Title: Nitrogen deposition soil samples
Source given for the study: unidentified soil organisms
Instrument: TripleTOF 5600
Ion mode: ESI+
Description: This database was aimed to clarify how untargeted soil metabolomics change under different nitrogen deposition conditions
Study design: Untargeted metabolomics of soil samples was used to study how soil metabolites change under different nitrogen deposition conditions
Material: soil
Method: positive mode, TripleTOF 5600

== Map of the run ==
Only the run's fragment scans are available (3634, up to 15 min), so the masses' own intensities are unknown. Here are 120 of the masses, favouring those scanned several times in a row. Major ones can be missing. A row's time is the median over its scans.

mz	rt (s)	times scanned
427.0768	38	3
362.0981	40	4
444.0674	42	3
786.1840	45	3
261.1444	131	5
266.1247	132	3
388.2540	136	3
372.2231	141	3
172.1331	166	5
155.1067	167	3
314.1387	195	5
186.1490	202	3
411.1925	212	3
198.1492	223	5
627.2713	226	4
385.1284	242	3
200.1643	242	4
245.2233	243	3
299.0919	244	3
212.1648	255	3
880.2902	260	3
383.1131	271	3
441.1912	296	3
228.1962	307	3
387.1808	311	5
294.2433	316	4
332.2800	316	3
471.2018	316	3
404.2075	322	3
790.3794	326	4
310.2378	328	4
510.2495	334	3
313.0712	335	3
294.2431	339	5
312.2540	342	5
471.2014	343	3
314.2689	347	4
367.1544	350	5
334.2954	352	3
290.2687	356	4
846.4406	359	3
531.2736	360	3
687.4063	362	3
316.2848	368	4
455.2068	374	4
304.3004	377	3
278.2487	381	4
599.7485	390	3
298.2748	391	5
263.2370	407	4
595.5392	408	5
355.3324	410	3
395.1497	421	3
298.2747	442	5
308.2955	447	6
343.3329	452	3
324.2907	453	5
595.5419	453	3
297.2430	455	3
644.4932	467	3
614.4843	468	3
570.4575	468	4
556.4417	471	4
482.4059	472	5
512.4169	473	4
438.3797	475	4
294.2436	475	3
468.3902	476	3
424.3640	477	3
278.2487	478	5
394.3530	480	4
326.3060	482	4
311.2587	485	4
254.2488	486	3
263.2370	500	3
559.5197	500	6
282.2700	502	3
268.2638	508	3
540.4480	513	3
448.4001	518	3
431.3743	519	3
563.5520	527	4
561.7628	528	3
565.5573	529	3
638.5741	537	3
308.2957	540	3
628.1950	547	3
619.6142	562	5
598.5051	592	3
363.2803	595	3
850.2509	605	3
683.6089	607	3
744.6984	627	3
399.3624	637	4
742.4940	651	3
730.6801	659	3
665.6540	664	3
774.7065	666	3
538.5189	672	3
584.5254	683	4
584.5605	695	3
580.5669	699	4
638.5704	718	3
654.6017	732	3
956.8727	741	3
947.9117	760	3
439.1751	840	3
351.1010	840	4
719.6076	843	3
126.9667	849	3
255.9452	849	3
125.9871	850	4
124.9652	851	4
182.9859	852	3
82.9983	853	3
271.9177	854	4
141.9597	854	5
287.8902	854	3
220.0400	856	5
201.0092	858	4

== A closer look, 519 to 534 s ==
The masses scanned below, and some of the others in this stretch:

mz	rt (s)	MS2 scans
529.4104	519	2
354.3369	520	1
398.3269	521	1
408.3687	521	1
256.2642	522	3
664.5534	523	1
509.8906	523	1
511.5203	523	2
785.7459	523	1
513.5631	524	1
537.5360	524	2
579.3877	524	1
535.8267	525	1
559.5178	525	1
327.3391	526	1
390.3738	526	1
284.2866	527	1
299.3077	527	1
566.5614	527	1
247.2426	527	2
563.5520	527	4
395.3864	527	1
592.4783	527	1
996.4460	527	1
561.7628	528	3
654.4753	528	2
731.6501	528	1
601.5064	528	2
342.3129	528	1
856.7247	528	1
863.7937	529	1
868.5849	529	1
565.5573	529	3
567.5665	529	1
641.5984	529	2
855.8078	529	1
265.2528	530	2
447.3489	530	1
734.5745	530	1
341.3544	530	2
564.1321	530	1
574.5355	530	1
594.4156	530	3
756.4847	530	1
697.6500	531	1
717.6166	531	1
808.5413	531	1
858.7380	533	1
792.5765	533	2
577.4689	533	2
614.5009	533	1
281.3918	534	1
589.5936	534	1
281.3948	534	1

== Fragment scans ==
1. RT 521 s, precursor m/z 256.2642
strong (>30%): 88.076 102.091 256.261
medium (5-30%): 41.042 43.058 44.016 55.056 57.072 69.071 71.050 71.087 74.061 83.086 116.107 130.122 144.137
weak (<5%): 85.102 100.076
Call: By mass alone: 88.076 C4H10NO+, 83.086 C6H11+, 74.061 C3H8NO+, 71.087 C5H11+, 69.071 C5H9+.

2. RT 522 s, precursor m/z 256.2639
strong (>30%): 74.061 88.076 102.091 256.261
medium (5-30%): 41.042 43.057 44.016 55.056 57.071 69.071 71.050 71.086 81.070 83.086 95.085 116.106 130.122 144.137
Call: Ion formula C16H34NO+; adduct and structure open. May be an in-source fragment.

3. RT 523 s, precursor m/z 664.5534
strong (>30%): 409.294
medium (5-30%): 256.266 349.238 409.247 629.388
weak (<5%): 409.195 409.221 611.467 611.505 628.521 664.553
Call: Ranked ion formulas (unconfirmed): C40H74NO6+, score 0.48.

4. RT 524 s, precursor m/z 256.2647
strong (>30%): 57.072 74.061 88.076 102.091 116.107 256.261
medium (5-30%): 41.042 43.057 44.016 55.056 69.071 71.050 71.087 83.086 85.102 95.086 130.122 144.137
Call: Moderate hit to Palmitamide, CCCCCCCCCCCCCCCC(N)=O; C16H33NO as [M+H]+. The formula is firmer than the structure. Branching and double-bond position are not determined by this spectrum.

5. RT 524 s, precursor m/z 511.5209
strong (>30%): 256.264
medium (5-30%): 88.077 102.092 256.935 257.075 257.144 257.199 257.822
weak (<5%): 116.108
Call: Elutes with scan 4, and together they fit one molecule, C16H33NO, as [M+H]+ there and [2M+H]+ here. So this ion is probably C32H67N2O2+.

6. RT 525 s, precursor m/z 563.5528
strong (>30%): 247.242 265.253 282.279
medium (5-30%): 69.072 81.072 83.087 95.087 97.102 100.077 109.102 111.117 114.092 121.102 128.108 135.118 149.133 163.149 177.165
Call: Ion formula C36H71N2O2+; adduct and structure open.

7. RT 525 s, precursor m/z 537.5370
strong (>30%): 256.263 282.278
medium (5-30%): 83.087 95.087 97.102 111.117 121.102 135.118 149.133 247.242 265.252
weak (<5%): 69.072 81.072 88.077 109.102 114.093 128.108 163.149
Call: Ion formula C34H69N2O2+; adduct and structure open.

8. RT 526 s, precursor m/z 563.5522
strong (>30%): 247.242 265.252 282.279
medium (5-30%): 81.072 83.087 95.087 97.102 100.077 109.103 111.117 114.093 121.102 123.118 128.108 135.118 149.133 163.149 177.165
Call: Ion formula C36H71N2O2+; adduct and structure open.

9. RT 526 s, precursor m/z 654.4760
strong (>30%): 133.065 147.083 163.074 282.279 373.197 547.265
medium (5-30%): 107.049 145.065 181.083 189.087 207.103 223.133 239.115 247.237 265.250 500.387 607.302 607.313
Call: Not annotated.

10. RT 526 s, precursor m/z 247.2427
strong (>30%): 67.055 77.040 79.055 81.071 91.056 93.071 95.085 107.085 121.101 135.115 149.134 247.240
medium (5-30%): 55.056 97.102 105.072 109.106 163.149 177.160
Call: Ion formula C18H31+; adduct and structure open.
Possible structures (probability): octadeca-3,6,9,12-tetraene, CCC=CCC=CCC=CCC=CCCCCC as [M+H]+, p=0.19; octadeca-7,9,12-trien-6-ol, CCCCCC=CCC=CC=CC(O)CCCCC as [M+H-H2O]+, p=0.07; none of these, p=0.74

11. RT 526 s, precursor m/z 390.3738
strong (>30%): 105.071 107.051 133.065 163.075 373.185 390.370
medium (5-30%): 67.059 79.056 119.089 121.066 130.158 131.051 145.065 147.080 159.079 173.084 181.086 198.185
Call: Likely formula C26H47NO ([M+H]+, ion C26H48NO+).
Possible structures for C26H47NO [M+H]+ (probability): N-octyloctadeca-9,12,15-trienamide, CCC=CCC=CCC=CCCCCCCCC(=O)NCCCCCCCC, p=0.23; CCC=CCC=CCC=CCCCCCCCC(=O)N(CCCC)CCCC (in silico), p=0.04; none of these, p=0.73

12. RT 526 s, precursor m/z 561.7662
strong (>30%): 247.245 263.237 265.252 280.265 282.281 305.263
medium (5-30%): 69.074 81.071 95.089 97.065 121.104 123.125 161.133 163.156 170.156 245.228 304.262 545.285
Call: By mass alone: 170.156 C10H20NO+, 163.156 C6H19N4O+, 161.133 C12H17+, 81.071 C6H9+.

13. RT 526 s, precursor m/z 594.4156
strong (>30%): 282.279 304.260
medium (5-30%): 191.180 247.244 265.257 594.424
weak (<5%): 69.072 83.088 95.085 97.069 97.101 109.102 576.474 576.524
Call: Ranked ion formulas (unconfirmed): C37H56NO5+, score 0.20.

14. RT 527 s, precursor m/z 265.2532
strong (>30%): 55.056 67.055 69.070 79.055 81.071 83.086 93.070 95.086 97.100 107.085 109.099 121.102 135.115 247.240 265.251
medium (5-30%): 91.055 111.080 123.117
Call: Ion formula C18H33O+; adduct and structure open. Class: Fatty Acyls.

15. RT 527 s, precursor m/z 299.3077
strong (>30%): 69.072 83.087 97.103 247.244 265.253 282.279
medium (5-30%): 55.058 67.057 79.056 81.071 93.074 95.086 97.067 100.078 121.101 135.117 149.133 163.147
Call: Likely formula C18H38N2O ([M+H]+, ion C18H39N2O+). Class: Fatty Acyls.

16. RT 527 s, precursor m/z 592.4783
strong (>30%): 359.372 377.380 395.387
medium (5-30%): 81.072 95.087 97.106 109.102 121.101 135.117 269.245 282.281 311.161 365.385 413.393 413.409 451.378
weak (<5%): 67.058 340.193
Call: Ion formula probably C32H66NO8+. Another ion of the same compound would help confirm this.

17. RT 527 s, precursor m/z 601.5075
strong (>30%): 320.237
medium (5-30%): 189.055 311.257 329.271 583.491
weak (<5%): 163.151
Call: Ion formula C36H70KN2O2+; adduct and structure open. Another ion of the same compound would help confirm this.

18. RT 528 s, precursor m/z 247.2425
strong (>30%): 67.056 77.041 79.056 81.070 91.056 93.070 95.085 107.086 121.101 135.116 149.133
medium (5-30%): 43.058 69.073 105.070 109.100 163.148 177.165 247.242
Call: Ion formula C18H31+; adduct and structure open.
Possible structures (probability): octadeca-7,9,12-trien-6-ol, CCCCCC=CCC=CC=CC(O)CCCCC as [M+H-H2O]+, p=0.12; octadeca-9,12,15-trien-8-ol, CCC=CCC=CCC=CC(O)CCCCCCC as [M+H-H2O]+, p=0.05; octadeca-3,6,9,12-tetraene, CCC=CCC=CCC=CCC=CCCCCC as [M+H]+, p=0.03; none of these, p=0.80

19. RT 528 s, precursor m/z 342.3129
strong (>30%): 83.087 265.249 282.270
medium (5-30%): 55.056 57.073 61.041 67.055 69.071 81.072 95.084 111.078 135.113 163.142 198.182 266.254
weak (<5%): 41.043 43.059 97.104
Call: By mass alone: 83.087 C6H11+, 81.072 C6H9+, 69.071 C5H9+, 67.055 C5H7+, 55.056 C4H7+.

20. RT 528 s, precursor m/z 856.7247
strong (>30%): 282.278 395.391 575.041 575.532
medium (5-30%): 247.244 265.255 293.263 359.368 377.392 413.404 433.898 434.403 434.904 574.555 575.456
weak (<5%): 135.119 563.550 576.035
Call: Tentatively the lipid HexCer 44:0;O4 (C50H99NO10, [M+H-H2O]+).

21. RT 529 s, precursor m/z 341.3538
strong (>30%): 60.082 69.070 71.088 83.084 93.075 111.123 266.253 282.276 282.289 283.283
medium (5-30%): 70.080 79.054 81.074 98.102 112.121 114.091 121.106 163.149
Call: Ion formula probably C21H45N2O+. Some main peaks are unassigned, so the spectrum may be mixed.

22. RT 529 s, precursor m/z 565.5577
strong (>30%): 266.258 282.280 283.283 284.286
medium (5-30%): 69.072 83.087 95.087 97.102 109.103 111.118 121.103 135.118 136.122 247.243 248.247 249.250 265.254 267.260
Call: Ion formula C36H71N2O2+; adduct and structure open. What was isolated is the M+2 isotope of that ion.

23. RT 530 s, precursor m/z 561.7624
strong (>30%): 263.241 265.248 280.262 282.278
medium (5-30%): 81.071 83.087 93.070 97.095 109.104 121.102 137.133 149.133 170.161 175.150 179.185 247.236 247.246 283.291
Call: By mass alone: 137.133 C10H17+, 121.102 C9H13+, 93.070 C7H9+, 83.087 C6H11+, 81.071 C6H9+.

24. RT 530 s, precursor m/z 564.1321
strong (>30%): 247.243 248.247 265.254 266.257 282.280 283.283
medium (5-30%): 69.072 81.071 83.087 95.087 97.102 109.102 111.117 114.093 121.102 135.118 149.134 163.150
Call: By mass alone: 149.134 C11H17+, 135.118 C10H15+, 97.102 C7H13+, 95.087 C7H11+, 83.087 C6H11+.

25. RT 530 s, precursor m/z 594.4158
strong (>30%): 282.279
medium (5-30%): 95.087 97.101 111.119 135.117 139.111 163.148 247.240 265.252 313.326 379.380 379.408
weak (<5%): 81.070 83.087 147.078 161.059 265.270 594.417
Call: By mass alone: 135.117 C10H15+, 97.101 C7H13+.

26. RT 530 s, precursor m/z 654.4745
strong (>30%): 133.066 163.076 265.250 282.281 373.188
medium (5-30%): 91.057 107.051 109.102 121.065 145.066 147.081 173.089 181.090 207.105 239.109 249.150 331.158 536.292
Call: By mass alone: 109.102 C8H13+.

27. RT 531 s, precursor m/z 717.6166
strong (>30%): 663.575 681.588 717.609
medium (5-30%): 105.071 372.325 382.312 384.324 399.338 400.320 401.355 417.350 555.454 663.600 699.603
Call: Neutral losses: H2O to 699.603. Likely formula C44H80N2O5 ([M+H]+, ion C44H81N2O5+).

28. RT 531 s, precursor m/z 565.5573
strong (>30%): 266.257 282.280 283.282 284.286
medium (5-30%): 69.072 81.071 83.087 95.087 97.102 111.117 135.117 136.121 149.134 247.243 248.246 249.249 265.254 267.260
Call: Ion formula probably C36H71N2O2+. What was isolated is the M+2 isotope of that ion.

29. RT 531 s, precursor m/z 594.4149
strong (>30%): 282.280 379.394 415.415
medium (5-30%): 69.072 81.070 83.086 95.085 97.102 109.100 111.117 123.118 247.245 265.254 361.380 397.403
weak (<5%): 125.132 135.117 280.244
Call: By mass alone: 123.118 C9H15+, 111.117 C8H15+, 97.102 C7H13+, 83.086 C6H11+, 81.070 C6H9+. Ranked ion formulas (unconfirmed): C37H56NO5+, score 0.34.

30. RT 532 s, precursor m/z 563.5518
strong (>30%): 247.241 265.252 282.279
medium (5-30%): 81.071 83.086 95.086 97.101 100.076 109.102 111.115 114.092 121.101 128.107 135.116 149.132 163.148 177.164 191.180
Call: Ion formula C36H71N2O2+; adduct and structure open.

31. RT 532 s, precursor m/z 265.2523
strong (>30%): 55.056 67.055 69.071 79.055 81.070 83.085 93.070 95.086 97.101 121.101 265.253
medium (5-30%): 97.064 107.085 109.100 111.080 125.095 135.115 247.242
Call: Ion formula C18H33O+; adduct and structure open.

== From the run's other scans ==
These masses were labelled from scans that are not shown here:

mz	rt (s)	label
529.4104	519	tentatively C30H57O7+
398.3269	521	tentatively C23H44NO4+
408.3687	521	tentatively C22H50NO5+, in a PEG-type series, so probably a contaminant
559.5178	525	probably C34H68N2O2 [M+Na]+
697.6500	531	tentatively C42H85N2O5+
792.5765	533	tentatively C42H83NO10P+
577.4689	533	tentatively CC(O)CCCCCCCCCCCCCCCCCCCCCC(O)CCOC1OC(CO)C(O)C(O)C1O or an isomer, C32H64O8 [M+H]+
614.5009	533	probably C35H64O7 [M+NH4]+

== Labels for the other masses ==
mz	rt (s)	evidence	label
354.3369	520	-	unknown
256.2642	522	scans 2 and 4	tentatively Palmitamide or an isomer, C16H33NO [M+H]+, usually a lab contaminant
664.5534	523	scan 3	unknown
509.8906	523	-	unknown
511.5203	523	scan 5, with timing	probably [2M+H]+ of the molecule that gives 256.2642 (tentatively Palmitamide or an isomer), usually a lab contaminant
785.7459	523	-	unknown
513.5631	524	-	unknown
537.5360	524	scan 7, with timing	probably [M+H]+ of the molecule that gives 559.5178 (C34H68N2O2)
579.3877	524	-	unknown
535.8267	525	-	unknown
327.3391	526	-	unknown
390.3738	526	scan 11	probably C26H47NO [M+H]+
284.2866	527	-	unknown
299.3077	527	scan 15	probably C18H38N2O [M+H]+
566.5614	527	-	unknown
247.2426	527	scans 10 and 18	C18H31+
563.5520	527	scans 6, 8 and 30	C36H71N2O2+
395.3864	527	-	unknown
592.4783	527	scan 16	tentatively C32H66NO8+
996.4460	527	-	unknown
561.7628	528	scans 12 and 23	unknown
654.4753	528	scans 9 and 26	unknown
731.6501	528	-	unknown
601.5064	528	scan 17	probably C36H70KN2O2+
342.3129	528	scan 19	unknown
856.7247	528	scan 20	tentatively HexCer 44:0;O4, C50H99NO10 [M+H-H2O]+
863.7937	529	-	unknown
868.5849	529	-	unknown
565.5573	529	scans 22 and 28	perhaps an isotope peak of C36H71N2O2+
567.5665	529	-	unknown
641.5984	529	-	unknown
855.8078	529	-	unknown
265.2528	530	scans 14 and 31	C18H33O+
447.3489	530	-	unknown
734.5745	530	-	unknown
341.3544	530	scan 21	tentatively C21H45N2O+ (the spectrum may be mixed)
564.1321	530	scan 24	unknown
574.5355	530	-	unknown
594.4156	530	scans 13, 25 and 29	unknown
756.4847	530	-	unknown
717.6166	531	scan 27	probably C44H80N2O5 [M+H]+
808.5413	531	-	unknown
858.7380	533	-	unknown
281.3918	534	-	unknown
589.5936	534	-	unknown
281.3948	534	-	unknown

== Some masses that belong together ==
- At 522 s, 2 masses probably come from one molecule, tentatively Palmitamide or an isomer (C16H33NO), usually a lab contaminant: 256.2642 [M+H]+ and 511.5203 [2M+H]+.
- At 525 s, 2 masses probably come from one molecule, C34H68N2O2: 559.5178 [M+Na]+ and 537.5360 [M+H]+.